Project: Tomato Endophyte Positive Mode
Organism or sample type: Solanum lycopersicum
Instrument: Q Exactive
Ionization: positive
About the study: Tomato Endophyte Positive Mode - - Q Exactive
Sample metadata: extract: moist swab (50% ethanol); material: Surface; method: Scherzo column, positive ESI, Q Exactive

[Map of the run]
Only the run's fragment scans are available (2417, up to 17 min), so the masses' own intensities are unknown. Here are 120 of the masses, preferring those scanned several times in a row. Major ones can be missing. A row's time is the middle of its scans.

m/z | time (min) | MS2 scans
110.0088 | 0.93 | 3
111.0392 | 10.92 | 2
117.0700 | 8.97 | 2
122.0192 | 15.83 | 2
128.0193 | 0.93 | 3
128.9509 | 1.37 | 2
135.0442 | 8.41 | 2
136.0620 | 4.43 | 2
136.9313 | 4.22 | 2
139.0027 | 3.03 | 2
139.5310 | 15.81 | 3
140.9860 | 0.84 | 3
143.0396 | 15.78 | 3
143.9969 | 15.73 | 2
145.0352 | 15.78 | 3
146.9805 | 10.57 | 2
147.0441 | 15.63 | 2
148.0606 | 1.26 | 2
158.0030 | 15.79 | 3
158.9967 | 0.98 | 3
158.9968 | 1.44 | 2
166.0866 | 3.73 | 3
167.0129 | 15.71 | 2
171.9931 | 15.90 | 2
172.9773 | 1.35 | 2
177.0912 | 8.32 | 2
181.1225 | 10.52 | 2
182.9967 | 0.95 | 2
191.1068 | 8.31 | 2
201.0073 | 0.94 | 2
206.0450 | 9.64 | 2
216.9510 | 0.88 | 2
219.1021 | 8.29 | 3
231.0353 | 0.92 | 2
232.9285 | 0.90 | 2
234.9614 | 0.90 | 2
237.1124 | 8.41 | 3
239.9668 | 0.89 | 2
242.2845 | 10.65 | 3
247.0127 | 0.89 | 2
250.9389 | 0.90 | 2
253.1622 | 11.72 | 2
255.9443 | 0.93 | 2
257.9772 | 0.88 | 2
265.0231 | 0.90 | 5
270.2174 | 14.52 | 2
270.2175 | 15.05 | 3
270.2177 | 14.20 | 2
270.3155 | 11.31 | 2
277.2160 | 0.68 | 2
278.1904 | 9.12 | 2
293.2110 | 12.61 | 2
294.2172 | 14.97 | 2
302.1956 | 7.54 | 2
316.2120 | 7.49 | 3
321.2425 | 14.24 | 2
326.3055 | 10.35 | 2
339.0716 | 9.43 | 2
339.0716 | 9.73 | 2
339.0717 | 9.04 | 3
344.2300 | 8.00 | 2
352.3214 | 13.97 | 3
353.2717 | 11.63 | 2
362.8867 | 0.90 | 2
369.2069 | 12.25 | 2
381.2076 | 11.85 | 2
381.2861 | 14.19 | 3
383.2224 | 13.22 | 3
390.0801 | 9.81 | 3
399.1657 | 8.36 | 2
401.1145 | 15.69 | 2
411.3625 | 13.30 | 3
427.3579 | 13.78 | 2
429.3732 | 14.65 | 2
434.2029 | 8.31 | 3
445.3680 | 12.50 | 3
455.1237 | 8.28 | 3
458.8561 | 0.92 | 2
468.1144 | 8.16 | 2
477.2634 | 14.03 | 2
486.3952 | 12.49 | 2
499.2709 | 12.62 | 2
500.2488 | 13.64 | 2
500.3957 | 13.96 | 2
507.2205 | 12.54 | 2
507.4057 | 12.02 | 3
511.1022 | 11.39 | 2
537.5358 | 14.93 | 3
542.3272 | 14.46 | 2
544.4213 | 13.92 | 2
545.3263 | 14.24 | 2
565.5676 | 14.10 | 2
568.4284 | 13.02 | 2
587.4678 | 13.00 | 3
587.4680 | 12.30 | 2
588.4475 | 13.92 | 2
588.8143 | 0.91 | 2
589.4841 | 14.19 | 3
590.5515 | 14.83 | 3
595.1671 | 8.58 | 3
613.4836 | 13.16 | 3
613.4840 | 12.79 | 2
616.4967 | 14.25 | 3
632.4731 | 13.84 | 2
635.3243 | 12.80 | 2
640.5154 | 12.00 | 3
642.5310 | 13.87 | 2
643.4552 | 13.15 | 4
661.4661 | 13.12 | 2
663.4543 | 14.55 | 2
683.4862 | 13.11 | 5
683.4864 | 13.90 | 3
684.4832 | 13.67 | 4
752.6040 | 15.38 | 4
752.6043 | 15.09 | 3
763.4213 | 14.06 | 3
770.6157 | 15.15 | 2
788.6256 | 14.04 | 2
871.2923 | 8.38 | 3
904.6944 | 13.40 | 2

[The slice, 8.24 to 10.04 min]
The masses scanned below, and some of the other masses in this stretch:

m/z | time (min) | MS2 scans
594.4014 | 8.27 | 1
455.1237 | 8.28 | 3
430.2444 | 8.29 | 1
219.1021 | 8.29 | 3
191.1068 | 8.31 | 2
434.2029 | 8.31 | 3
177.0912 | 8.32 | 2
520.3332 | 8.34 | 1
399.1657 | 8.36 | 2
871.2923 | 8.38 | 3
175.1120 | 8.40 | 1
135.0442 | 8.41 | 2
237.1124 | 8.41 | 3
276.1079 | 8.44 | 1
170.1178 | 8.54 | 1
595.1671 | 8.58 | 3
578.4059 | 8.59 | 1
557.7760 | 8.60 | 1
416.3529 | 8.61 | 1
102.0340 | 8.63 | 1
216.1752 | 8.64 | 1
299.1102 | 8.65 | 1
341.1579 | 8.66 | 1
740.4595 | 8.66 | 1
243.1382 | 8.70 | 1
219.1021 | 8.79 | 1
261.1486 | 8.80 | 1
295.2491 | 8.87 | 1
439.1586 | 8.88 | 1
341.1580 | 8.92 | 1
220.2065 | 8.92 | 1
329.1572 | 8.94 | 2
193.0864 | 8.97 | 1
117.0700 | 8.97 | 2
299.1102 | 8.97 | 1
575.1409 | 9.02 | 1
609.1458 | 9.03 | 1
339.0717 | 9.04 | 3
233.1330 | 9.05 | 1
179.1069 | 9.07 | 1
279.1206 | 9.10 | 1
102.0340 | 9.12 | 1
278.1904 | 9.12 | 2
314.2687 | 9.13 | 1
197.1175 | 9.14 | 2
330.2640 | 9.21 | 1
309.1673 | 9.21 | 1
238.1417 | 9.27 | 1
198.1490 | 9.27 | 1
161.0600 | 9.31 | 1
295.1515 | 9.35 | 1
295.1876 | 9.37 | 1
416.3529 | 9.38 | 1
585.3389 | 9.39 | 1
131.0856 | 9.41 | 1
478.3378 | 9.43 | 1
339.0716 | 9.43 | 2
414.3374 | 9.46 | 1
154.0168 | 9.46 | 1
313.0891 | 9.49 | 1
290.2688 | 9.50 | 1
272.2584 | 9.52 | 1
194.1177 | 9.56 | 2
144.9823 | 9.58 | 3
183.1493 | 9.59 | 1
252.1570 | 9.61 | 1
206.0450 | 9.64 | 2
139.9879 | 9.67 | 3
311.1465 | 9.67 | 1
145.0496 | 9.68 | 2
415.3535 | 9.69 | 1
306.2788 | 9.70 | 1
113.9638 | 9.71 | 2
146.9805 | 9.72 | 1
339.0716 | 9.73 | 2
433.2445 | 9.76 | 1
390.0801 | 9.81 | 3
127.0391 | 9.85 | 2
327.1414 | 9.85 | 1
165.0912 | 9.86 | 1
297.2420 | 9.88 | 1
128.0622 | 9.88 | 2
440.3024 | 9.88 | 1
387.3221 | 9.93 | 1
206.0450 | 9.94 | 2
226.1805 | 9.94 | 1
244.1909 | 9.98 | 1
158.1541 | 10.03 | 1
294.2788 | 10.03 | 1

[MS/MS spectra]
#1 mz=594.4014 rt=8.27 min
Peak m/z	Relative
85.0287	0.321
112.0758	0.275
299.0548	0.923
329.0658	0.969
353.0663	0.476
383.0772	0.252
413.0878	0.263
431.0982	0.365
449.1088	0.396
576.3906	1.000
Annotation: Ion formula probably C33H56NO8+. This scan alone may not settle the call.

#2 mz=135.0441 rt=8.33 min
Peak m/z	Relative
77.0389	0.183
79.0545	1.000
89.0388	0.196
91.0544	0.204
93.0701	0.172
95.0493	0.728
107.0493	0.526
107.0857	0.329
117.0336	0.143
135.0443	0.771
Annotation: Ion formula C8H7O2+; adduct and structure open. Estimated probability 1.00.
Peaks:
  77.0389: C6H5+
  79.0545: C6H7+
  89.0388: C7H5+
  91.0544: C7H7+
  107.0493: C7H7O+
  117.0336: C8H5O+
  135.0443: precursor

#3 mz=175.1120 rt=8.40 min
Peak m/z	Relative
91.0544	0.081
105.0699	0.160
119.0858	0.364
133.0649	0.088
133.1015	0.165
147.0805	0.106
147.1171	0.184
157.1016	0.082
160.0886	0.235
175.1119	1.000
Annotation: Ion formula C12H15O+; adduct and structure open. Estimated probability 1.00.
Peaks:
  91.0544: C7H7+
  105.0699: C8H9+
  119.0858: C9H11+
  133.0649: C9H9O+
  133.1015: C10H13+
  147.0805: C10H11O+
  147.1171: C11H15+
  157.1016: C12H13+
  160.0886: C11H12O+•
  175.1119: precursor

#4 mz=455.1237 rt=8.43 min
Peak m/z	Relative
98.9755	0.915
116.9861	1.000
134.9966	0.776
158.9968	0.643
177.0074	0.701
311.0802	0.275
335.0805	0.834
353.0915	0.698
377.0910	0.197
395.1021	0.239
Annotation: Mass differences fit C2H4O2 to 395.1021. Tentative formulas, best first: C18H23N4O8S+ 0.17.

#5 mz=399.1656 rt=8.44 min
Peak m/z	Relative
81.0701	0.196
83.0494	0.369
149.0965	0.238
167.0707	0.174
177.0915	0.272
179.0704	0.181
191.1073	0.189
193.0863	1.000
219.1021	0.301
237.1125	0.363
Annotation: C20H23N4O5+; most likely C20H22N4O5 as [M+H]+. No structure assigned. This scan alone may not settle the call. Estimated probability 0.86.
Peaks:
  81.0701: C6H9+
  83.0494: C5H7O+
  149.0965: C10H13O+
  167.0707: C9H11O3+
  177.0915: C11H13O2+
  179.0704: C10H11O3+
  191.1073: C12H15O2+
  193.0863: C11H13O3+
  219.1021: C13H15O3+
Ranked candidates for C20H22N4O5 [M+H]+:
  NC(C(=O)NCC(=O)NC(C(=O)NCC(=O)O)c1ccccc1)c1ccccc1 (in silico) (0.11)
  other (0.89)

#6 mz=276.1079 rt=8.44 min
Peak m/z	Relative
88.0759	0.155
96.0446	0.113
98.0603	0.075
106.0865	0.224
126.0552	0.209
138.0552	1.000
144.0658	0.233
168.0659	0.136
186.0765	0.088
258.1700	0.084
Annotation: [M+H-H2O]+ of C11H19NO8; probably N-Acetylmuramic Acid, CC(=O)NC1C(O)OC(CO)C(O)C1OC(C)C(=O)O or a near isomer. Estimated probability 0.80. Class: Organooxygen compounds.
Peaks:
  88.0759: C4H10NO+
  96.0446: C5H6NO+
  98.0603: C5H8NO+
  106.0865: C4H12NO2+
  126.0552: C6H8NO2+
  138.0552: C7H8NO2+
  144.0658: C6H10NO3+
  168.0659: C8H10NO3+
  186.0765: C8H12NO4+
Ranked candidates:
  N-Acetylmuramic Acid, CC(=O)NC1C(O)OC(CO)C(O)C1OC(C)C(=O)O as [M+H-H2O]+ (0.38)
  CC(O)=NC1C2OCC(O2)C(O)C1OC(C)C(=O)O as [M+H]+ (0.13)
  other (0.49)

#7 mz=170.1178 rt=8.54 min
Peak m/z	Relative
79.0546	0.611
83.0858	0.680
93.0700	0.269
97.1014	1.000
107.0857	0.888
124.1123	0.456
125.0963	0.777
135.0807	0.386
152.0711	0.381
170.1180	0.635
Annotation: Ion formula C9H16NO2+; adduct and structure open. Estimated probability 1.00.
Peaks:
  79.0546: C6H7+
  83.0858: C6H11+
  93.0700: C7H9+
  97.1014: C7H13+
  107.0857: C8H11+
  124.1123: C8H14N+
  125.0963: C8H13O+
  135.0807: C9H11O+
  170.1180: precursor
Ranked candidates for C9H17NO3 [M+H-H2O]+:
  9-amino-9-oxononanoic acid, NC(=O)CCCCCCCC(=O)O (0.10)
  other (0.90)

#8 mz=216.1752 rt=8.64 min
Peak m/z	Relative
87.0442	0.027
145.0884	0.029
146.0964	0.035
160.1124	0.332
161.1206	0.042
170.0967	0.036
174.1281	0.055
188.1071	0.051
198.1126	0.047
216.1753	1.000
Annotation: Ion formula C15H22N+; adduct and structure open. Estimated probability 0.94.
Peaks:
  146.0964: C10H12N+
  160.1124: C11H14N+
  161.1206: C11H15N+•
  174.1281: C12H16N+
  216.1753: precursor

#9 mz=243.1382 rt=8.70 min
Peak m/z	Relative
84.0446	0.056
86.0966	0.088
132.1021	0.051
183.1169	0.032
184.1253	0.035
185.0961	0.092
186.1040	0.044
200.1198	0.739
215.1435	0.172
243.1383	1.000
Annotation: Level 4: C16H19O2+.
Peaks:
  183.1169: C14H15+
  185.0961: C13H13O+
  200.1198: C14H16O+•
  215.1435: C15H19O+
  243.1383: precursor

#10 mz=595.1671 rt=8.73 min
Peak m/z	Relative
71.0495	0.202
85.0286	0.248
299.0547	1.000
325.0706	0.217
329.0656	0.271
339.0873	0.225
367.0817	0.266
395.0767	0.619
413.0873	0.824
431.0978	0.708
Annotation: Ion formula C27H31O15+; adduct and structure open. Estimated probability 1.00.
Peaks:
  71.0495: C4H7O+
  85.0286: C4H5O2+
  299.0547: C16H11O6+
  325.0706: C18H13O6+
  329.0656: C17H13O7+
  339.0873: C19H15O6+
  367.0817: C20H15O7+
  413.0873: C21H17O9+
  431.0978: C21H19O10+

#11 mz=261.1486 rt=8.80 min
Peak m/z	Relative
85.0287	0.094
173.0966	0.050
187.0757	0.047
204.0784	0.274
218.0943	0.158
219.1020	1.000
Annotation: Ion formula C16H21O3+; adduct and structure open. Estimated probability 1.00.
Peaks:
  85.0287: C4H5O2+
  173.0966: C12H13O+
  187.0757: C12H11O2+
  204.0784: C12H12O3+•
  218.0943: C13H14O3+•
  219.1020: C13H15O3+

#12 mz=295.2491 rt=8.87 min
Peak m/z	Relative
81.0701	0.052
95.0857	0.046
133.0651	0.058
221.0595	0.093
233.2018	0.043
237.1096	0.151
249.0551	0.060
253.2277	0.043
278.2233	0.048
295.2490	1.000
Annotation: Mass differences fit NH3 to 278.2233. By mass alone: 95.0857 C7H11+, 81.0701 C6H9+.

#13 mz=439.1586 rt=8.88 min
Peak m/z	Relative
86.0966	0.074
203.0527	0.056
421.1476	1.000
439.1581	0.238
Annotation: Ion formula probably C19H28NaO10+. Estimated probability 0.62.
Peaks:
  203.0527: C6H12NaO6+
  421.1476: C19H26NaO9+
  439.1581: precursor

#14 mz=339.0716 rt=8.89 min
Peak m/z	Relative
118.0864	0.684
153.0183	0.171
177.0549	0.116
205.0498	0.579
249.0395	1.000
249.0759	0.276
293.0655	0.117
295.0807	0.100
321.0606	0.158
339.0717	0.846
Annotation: C15H15O9+; most likely C15H14O9 as [M+H]+. No structure assigned. Estimated probability 0.96.
Peaks:
  153.0183: C7H5O4+
  177.0549: C10H9O3+
  205.0498: C11H9O4+
  249.0395: C12H9O6+
  249.0759: C13H13O5+
  293.0655: C14H13O7+
  295.0807: C14H15O7+
  321.0606: C15H13O8+
  339.0717: precursor

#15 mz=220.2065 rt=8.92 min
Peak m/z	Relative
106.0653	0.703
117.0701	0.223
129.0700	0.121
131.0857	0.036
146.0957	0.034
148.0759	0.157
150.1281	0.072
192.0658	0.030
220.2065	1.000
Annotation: Ion formula probably C15H26N+. Estimated probability 0.76.
Peaks:
  106.0653: C7H8N+
  117.0701: C9H9+
  150.1281: C10H16N+
  220.2065: precursor

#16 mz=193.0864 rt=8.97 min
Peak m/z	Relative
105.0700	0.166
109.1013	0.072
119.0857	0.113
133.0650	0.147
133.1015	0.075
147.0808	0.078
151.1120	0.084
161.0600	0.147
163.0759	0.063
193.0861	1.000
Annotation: Ion formula C11H13O3+; adduct and structure open. Estimated probability 1.00.
Peaks:
  105.0700: C8H9+
  109.1013: C8H13+
  119.0857: C9H11+
  133.0650: C9H9O+
  147.0808: C10H11O+
  161.0600: C10H9O2+
  163.0759: C10H11O2+
  193.0861: precursor

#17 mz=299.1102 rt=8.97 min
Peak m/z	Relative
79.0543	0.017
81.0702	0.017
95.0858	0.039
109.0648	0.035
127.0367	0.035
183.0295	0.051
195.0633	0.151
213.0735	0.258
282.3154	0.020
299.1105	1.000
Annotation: C12H20NaO7+; most likely C12H20O7 as [M+Na]+. No structure assigned. Estimated probability 0.96.
Peaks:
  79.0543: C6H7+
  81.0702: C6H9+
  95.0858: C7H11+
  109.0648: C7H9O+
  127.0367: C4H8NaO3+
  195.0633: C8H12NaO4+
  213.0735: C8H14NaO5+
  299.1105: precursor

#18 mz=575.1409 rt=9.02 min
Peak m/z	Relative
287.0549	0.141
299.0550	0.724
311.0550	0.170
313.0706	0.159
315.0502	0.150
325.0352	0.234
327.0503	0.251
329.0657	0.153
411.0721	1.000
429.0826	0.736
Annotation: C27H27O14+; most likely C27H26O14 as [M+H]+. No structure assigned. Estimated probability 0.98. Class: Flavonoids.
Peaks:
  287.0549: C15H11O6+
  299.0550: C16H11O6+
  311.0550: C17H11O6+
  313.0706: C17H13O6+
  315.0502: C16H11O7+
  325.0352: C17H9O7+
  327.0503: C17H11O7+
  329.0657: C17H13O7+
  411.0721: C21H15O9+
  429.0826: C21H17O10+

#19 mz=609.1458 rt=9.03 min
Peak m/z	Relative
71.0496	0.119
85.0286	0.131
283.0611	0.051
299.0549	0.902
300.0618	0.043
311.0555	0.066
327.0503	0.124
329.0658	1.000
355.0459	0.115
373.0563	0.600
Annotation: C27H29O16+; most likely C27H28O16 as [M+H]+. No structure assigned. Estimated probability 0.88. Class: Flavonoids.
Peaks:
  71.0496: C4H7O+
  85.0286: C4H5O2+
  283.0611: C16H11O5+
  299.0549: C16H11O6+
  311.0555: C17H11O6+
  327.0503: C17H11O7+
  329.0658: C17H13O7+
  355.0459: C18H11O8+
  373.0563: C18H13O9+

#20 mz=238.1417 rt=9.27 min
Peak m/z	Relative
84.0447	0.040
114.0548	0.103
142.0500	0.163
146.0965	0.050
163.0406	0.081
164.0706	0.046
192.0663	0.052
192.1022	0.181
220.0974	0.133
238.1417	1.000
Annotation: By mass alone: 114.0548 C5H8NO2+, 84.0447 C4H6NO+. Commonly read as 84.0447 (glutamate or glutamine fragment), though other structures fit.

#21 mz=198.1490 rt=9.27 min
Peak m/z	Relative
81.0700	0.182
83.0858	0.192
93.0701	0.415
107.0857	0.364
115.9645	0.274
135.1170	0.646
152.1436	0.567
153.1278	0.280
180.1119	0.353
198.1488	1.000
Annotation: Ion formula C11H20NO2+; adduct and structure open. Estimated probability 0.99.
Peaks:
  81.0700: C6H9+
  83.0858: C6H11+
  93.0701: C7H9+
  107.0857: C8H11+
  135.1170: C10H15+
  152.1436: C10H18N+
  153.1278: C10H17O+
  198.1488: precursor

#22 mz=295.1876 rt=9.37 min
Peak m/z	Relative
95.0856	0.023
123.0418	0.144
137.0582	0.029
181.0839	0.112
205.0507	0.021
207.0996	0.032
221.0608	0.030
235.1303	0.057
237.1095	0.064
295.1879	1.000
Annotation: Ion formula probably C15H28NaO4+. Estimated probability 0.70.
Peaks:
  95.0856: C7H11+
  123.0418: C5H8NaO2+
  137.0582: C6H10NaO2+
  181.0839: C8H14NaO3+
  207.0996: C10H16NaO3+
  235.1303: C12H20NaO3+
  237.1095: C11H18NaO4+
  295.1879: precursor

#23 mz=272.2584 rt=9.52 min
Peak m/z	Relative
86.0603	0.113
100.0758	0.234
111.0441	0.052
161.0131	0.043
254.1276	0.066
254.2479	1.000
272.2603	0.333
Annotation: C16H34NO2+; most likely C16H33NO2 as [M+H]+. No structure assigned. Estimated probability 0.79.
Peaks:
  86.0603: C4H8NO+
  100.0758: C5H10NO+
  254.2479: C16H32NO+
  272.2603: precursor
Ranked candidates for C16H33NO2 [M+H]+:
  CCCCCCCCCCCCN1CCOC(O)C1 (in silico) (0.11)
  other (0.89)

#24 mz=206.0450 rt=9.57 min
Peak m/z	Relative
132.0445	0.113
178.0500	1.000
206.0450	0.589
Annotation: Tentatively xanthurenic acid, O=C(O)c1cc(O)c2cccc(O)c2n1 (C10H7NO4, [M+H]+). Estimated probability 0.65. Class: Quinolines and derivatives.
Peaks:
  132.0445: C8H6NO+
  178.0500: C9H8NO3+
  206.0450: precursor
Ranked candidates for C10H7NO4 [M+H]+:
  xanthurenic acid, O=C(O)c1cc(O)c2cccc(O)c2n1 (0.65)
  6-hydroxykynurenic acid, O=C(O)c1cc(=O)c2cc(O)ccc2[nH]1 (0.04)
  (8-hydroxy-4-oxo-1H-quinolin-2-yl) formate, O=COc1cc(=O)c2cccc(O)c2[nH]1 (0.03)
  other (0.28)

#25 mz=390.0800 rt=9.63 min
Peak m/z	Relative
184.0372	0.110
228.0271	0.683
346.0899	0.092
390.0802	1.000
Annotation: C16H17NNaO9+; most likely C16H17NO9 as [M+Na]+. No structure assigned. Another ion of the same compound would help confirm this. Estimated probability 0.72.
Peaks:
  184.0372: C9H7NNaO2+
  228.0271: C10H7NNaO4+
  346.0899: C15H17NNaO7+
  390.0802: precursor

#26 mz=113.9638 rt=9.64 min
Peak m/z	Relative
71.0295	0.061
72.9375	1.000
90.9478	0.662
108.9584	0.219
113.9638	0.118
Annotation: Likely iron adduct ion: FeC2H4NO+. Estimated probability 0.97.

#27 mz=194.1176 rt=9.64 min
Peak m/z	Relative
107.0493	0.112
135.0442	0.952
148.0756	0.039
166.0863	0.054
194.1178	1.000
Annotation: [M]+ of C11H16NO2; a weak lead is (4-carboxyphenyl)methyl-trimethylazanium, C[N+](C)(C)Cc1ccc(C(=O)O)cc1 or something close to it. Estimated probability 0.51.
Peaks:
  107.0493: C7H7O+
  135.0442: C8H7O2+
  148.0756: C9H10NO+
  166.0863: C9H12NO2+
  194.1178: precursor
Ranked candidates for C11H16NO2 [M]+:
  (4-carboxyphenyl)methyl-trimethylazanium, C[N+](C)(C)Cc1ccc(C(=O)O)cc1 (0.44)
  (3-carboxyphenyl)methyl-trimethylazanium, C[N+](C)(C)Cc1cccc(C(=O)O)c1 (0.06)
  other (0.50)

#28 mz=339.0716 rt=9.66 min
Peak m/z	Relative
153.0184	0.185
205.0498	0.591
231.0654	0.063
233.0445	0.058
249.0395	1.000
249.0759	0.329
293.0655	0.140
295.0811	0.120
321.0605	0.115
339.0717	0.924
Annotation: C15H15O9+; most likely C15H14O9 as [M+H]+. No structure assigned. Estimated probability 0.98.
Peaks:
  153.0184: C7H5O4+
  205.0498: C11H9O4+
  231.0654: C13H11O4+
  233.0445: C12H9O5+
  249.0395: C12H9O6+
  249.0759: C13H13O5+
  293.0655: C14H13O7+
  295.0811: C14H15O7+
  321.0605: C15H13O8+
  339.0717: precursor

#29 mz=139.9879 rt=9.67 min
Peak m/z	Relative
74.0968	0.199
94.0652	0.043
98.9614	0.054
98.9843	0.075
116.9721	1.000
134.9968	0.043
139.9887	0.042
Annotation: Reads as inorganic or metal-containing ion. Estimated probability 0.80.

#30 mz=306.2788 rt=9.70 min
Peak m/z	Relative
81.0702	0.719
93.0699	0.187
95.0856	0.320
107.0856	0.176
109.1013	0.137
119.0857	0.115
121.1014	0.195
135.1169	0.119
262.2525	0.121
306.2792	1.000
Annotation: Ion formula C20H36NO+; adduct and structure open. Estimated probability 0.99.
Peaks:
  81.0702: C6H9+
  93.0699: C7H9+
  95.0856: C7H11+
  107.0856: C8H11+
  109.1013: C8H13+
  119.0857: C9H11+
  121.1014: C9H13+
  135.1169: C10H15+
  262.2525: C18H32N+
  306.2792: precursor

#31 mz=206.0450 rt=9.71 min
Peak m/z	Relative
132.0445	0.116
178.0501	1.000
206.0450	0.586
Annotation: Tentatively xanthurenic acid, O=C(O)c1cc(O)c2cccc(O)c2n1 (C10H7NO4, [M+H]+). Estimated probability 0.65. Class: Quinolines and derivatives.
Peaks:
  132.0445: C8H6NO+
  178.0501: C9H8NO3+
  206.0450: precursor
Ranked candidates for C10H7NO4 [M+H]+:
  xanthurenic acid, O=C(O)c1cc(O)c2cccc(O)c2n1 (0.65)
  6-hydroxykynurenic acid, O=C(O)c1cc(=O)c2cc(O)ccc2[nH]1 (0.04)
  (8-hydroxy-4-oxo-1H-quinolin-2-yl) formate, O=COc1cc(=O)c2cccc(O)c2[nH]1 (0.03)
  other (0.28)

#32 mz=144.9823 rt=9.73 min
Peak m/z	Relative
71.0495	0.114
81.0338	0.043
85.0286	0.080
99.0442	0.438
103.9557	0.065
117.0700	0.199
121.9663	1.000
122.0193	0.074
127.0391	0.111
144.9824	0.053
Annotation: Reads as inorganic or metal-containing ion. This scan alone may not settle the call. Estimated probability 0.78.

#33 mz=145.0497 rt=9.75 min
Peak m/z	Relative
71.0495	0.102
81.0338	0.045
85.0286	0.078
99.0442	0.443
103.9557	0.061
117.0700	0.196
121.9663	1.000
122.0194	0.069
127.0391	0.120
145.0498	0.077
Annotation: Ion formula C6H9O4+; adduct and structure open. Some main peaks are unassigned, so the spectrum may be mixed.

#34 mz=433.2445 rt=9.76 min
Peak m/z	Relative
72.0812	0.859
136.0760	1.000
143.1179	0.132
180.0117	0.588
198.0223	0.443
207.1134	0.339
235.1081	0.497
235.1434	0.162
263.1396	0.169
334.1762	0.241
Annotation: C22H33N4O5+; most likely C22H32N4O5 as [M+H]+. No structure assigned. Estimated probability 0.94. Class: Carboxylic acids and derivatives.
Peaks:
  72.0812: C4H10N+
  136.0760: C8H10NO+
  143.1179: C7H15N2O+
  207.1134: C11H15N2O2+
  235.1081: C12H15N2O3+
  235.1434: C13H19N2O2+
  263.1396: C14H19N2O3+
  334.1762: C17H24N3O4+
Ranked candidates for C22H32N4O5 [M+H]+:
  CC1NC(=O)C(Cc2ccc(O)cc2)NC(=O)C(C(C)C)NC(=O)C(C(C)C)NC1=O (in silico) (0.09)
  CC1NC(=O)C(C(C)C)NC(=O)C(C(C)C)NC(=O)C(Cc2ccc(O)cc2)NC1=O (in silico) (0.08)
  other (0.83)

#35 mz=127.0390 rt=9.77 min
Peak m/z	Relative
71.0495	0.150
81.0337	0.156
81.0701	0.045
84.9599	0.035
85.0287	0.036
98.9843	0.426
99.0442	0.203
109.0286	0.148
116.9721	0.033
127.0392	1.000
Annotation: Ion formula C6H7O3+; adduct and structure open. Estimated probability 1.00.
Peaks:
  71.0495: C4H7O+
  81.0337: C5H5O+
  85.0287: C4H5O2+
  99.0442: C5H7O2+
  109.0286: C6H5O2+
  127.0392: precursor

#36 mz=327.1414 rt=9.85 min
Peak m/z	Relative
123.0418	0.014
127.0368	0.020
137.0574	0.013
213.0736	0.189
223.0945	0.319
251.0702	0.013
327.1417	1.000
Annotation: C14H24NaO7+; most likely C14H24O7 as [M+Na]+. No structure assigned. Estimated probability 0.97.
Peaks:
  123.0418: C5H8NaO2+
  127.0368: C4H8NaO3+
  137.0574: C6H10NaO2+
  213.0736: C8H14NaO5+
  223.0945: C10H16NaO4+
  327.1417: precursor
Ranked candidates for C14H24O7 [M+Na]+:
  CCOC(=O)CC(C)OC(=O)CC(C)OC(=O)CC(C)O (0.35)
  other (0.65)

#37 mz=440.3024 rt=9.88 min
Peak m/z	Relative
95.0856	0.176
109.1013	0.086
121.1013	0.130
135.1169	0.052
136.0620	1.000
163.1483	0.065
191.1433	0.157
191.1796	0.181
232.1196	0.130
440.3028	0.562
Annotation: C25H38N5O2+; most likely C25H37N5O2 as [M+H]+. No structure assigned. Estimated probability 0.74. Class: Prenol lipids.
Peaks:
  95.0856: C7H11+
  109.1013: C8H13+
  121.1013: C9H13+
  135.1169: C10H15+
  136.0620: C5H6N5+
  163.1483: C12H19+
  191.1433: C13H19O+
  191.1796: C14H23+
  232.1196: C11H14N5O+
  440.3028: precursor
Ranked candidates for C25H37N5O2 [M+H]+:
  C=C1CCC2C(Cn3cnc4c(N)ncnc43)C(C3(C)CCC(O)CC3CO)CCC12C (0.43)
  C=C1CCCC2C1(C)CCC(O)C2(C)CCC1(C)CCn2cnc3ncnc(c32)N1OC (in silico) (0.03)
  other (0.54)

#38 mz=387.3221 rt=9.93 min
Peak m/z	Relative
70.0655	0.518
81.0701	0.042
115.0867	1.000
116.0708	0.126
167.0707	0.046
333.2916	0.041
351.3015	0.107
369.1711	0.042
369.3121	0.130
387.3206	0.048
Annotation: Level 3: C21H42N2O4 | [M+H]+ | 3-hydroxyhexadecanoyl ornithine or isomer | CCCCCCCCCCCCCC(O)CC(=O)NC(CCCN)C(=O)O Alternative with the same formula: (3-hydroxypentadecanoyl)lysine.
Peaks:
  70.0655: C4H8N+
  81.0701: C6H9+
  115.0867: C5H11N2O+
  116.0708: C5H10NO2+
  351.3015: C21H39N2O2+
  369.3121: C21H41N2O3+
  387.3206: precursor

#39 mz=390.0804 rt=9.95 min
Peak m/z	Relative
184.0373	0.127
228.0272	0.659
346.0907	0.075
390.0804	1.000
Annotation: Mass differences fit CO2 to 346.0907, C6H10O5 to 228.0272. Tentative formulas, best first: C11H21NO12P+ 0.12; C16H17NNaO9+ 0.08.

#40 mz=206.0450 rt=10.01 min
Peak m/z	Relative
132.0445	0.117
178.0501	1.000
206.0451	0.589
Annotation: Tentatively xanthurenic acid, O=C(O)c1cc(O)c2cccc(O)c2n1 (C10H7NO4, [M+H]+). Estimated probability 0.65. Class: Quinolines and derivatives.
Peaks:
  132.0445: C8H6NO+
  178.0501: C9H8NO3+
  206.0451: precursor
Ranked candidates for C10H7NO4 [M+H]+:
  xanthurenic acid, O=C(O)c1cc(O)c2cccc(O)c2n1 (0.65)
  6-hydroxykynurenic acid, O=C(O)c1cc(=O)c2cc(O)ccc2[nH]1 (0.04)
  (8-hydroxy-4-oxo-1H-quinolin-2-yl) formate, O=COc1cc(=O)c2cccc(O)c2[nH]1 (0.03)
  other (0.28)

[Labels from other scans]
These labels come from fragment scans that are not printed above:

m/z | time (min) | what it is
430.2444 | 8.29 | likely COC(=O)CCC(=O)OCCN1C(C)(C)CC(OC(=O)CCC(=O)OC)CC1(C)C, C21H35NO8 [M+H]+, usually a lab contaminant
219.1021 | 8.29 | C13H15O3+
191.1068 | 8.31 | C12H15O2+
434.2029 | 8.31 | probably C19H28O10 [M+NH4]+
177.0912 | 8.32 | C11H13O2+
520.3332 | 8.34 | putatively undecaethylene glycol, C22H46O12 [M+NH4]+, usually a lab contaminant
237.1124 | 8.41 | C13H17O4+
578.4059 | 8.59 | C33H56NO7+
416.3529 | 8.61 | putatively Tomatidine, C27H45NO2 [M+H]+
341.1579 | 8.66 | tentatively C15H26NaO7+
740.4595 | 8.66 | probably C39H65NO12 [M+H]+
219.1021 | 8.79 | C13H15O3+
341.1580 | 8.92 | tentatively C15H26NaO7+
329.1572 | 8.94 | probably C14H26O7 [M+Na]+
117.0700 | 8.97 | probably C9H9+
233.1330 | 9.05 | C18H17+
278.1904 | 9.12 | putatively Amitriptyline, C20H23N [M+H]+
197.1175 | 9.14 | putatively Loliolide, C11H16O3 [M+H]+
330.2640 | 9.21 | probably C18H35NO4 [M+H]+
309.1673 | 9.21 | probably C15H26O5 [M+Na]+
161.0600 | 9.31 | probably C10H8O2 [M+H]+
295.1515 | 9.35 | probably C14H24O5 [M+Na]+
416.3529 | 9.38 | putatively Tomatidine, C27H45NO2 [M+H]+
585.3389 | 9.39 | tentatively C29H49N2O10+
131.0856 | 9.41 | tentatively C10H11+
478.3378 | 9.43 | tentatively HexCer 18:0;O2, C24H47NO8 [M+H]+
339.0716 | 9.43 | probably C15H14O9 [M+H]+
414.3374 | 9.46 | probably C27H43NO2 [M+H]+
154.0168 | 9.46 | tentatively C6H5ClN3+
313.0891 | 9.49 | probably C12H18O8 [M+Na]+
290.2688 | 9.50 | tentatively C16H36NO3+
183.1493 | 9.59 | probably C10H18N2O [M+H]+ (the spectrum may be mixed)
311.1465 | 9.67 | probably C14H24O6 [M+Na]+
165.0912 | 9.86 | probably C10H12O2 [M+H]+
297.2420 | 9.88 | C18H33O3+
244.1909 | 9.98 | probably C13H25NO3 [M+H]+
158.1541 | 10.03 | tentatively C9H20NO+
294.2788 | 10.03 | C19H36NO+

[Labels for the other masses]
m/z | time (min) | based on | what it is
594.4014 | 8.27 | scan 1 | tentatively C33H56NO8+
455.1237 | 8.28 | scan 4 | unknown
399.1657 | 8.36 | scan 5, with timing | probably C20H22N4O5 [M+H]+, though it may just be [M+H-H2O]+ of the molecule that gives 434.2029 (C19H28O10)
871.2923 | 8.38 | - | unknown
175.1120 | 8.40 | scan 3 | C12H15O+
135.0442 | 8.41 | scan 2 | C8H7O2+
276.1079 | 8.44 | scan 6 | likely N-Acetylmuramic Acid or an isomer, C11H19NO8 [M+H-H2O]+
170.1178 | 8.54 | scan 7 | C9H16NO2+
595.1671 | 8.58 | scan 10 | C27H31O15+
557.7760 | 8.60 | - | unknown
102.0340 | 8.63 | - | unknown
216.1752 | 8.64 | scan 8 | C15H22N+
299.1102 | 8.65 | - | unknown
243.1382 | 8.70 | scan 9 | C16H19O2+
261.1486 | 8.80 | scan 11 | C16H21O3+
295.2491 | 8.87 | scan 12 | unknown
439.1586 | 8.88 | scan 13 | tentatively C19H28NaO10+
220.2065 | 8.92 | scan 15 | tentatively C15H26N+
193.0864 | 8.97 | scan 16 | C11H13O3+
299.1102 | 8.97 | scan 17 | probably C12H20O7 [M+Na]+
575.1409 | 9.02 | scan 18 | probably C27H26O14 [M+H]+
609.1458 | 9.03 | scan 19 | probably C27H28O16 [M+H]+
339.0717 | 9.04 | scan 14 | probably C15H14O9 [M+H]+
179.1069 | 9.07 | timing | probably [M+H-H2O]+ of the molecule that gives 197.1175 (putatively Loliolide)
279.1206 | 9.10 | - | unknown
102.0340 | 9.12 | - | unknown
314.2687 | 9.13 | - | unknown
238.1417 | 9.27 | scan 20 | unknown
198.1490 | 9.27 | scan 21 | C11H20NO2+
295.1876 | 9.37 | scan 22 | tentatively C15H28NaO4+
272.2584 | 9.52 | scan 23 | probably C16H33NO2 [M+H]+
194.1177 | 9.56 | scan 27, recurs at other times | tentatively (4-carboxyphenyl)methyl-trimethylazanium or an isomer, C11H16NO2 [M]+, usually a lab contaminant (perhaps background, or a peak's tail)
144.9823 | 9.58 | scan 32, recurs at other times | probably an inorganic or metal-containing ion (perhaps background, or a peak's tail)
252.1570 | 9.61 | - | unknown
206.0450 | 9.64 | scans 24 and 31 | tentatively xanthurenic acid, C10H7NO4 [M+H]+
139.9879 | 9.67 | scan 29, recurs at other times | probably an inorganic or metal-containing ion (perhaps background, or a peak's tail)
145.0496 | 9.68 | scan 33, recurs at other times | probably C6H9O4+ (the spectrum may be mixed) (perhaps background, or a peak's tail)
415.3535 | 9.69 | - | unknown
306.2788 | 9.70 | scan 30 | C20H36NO+
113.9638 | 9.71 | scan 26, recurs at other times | probably an iron adduct ion (perhaps background, or a peak's tail)
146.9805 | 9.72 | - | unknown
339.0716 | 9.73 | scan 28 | probably C15H14O9 [M+H]+
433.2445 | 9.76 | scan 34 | probably C22H32N4O5 [M+H]+
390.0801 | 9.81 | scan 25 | probably C16H17NO9 [M+Na]+
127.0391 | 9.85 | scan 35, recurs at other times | C6H7O3+ (perhaps background, or a peak's tail)
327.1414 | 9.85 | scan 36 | probably C14H24O7 [M+Na]+
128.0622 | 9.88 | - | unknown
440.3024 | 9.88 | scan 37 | probably C25H37N5O2 [M+H]+
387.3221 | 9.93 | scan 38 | tentatively 3-hydroxyhexadecanoyl ornithine or an isomer, C21H42N2O4 [M+H]+
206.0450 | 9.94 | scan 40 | tentatively xanthurenic acid, C10H7NO4 [M+H]+
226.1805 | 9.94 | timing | probably [M+H-H2O]+ of the molecule that gives 244.1909 (C13H25NO3)

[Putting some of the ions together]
- At 9.14 min, 2 masses probably come from one molecule, putatively Loliolide (C11H16O3): 197.1175 [M+H]+ and 179.1069 [M+H-H2O]+.
- At 9.98 min, 2 masses probably come from one molecule, C13H25NO3: 244.1909 [M+H]+ and 226.1805 [M+H-H2O]+.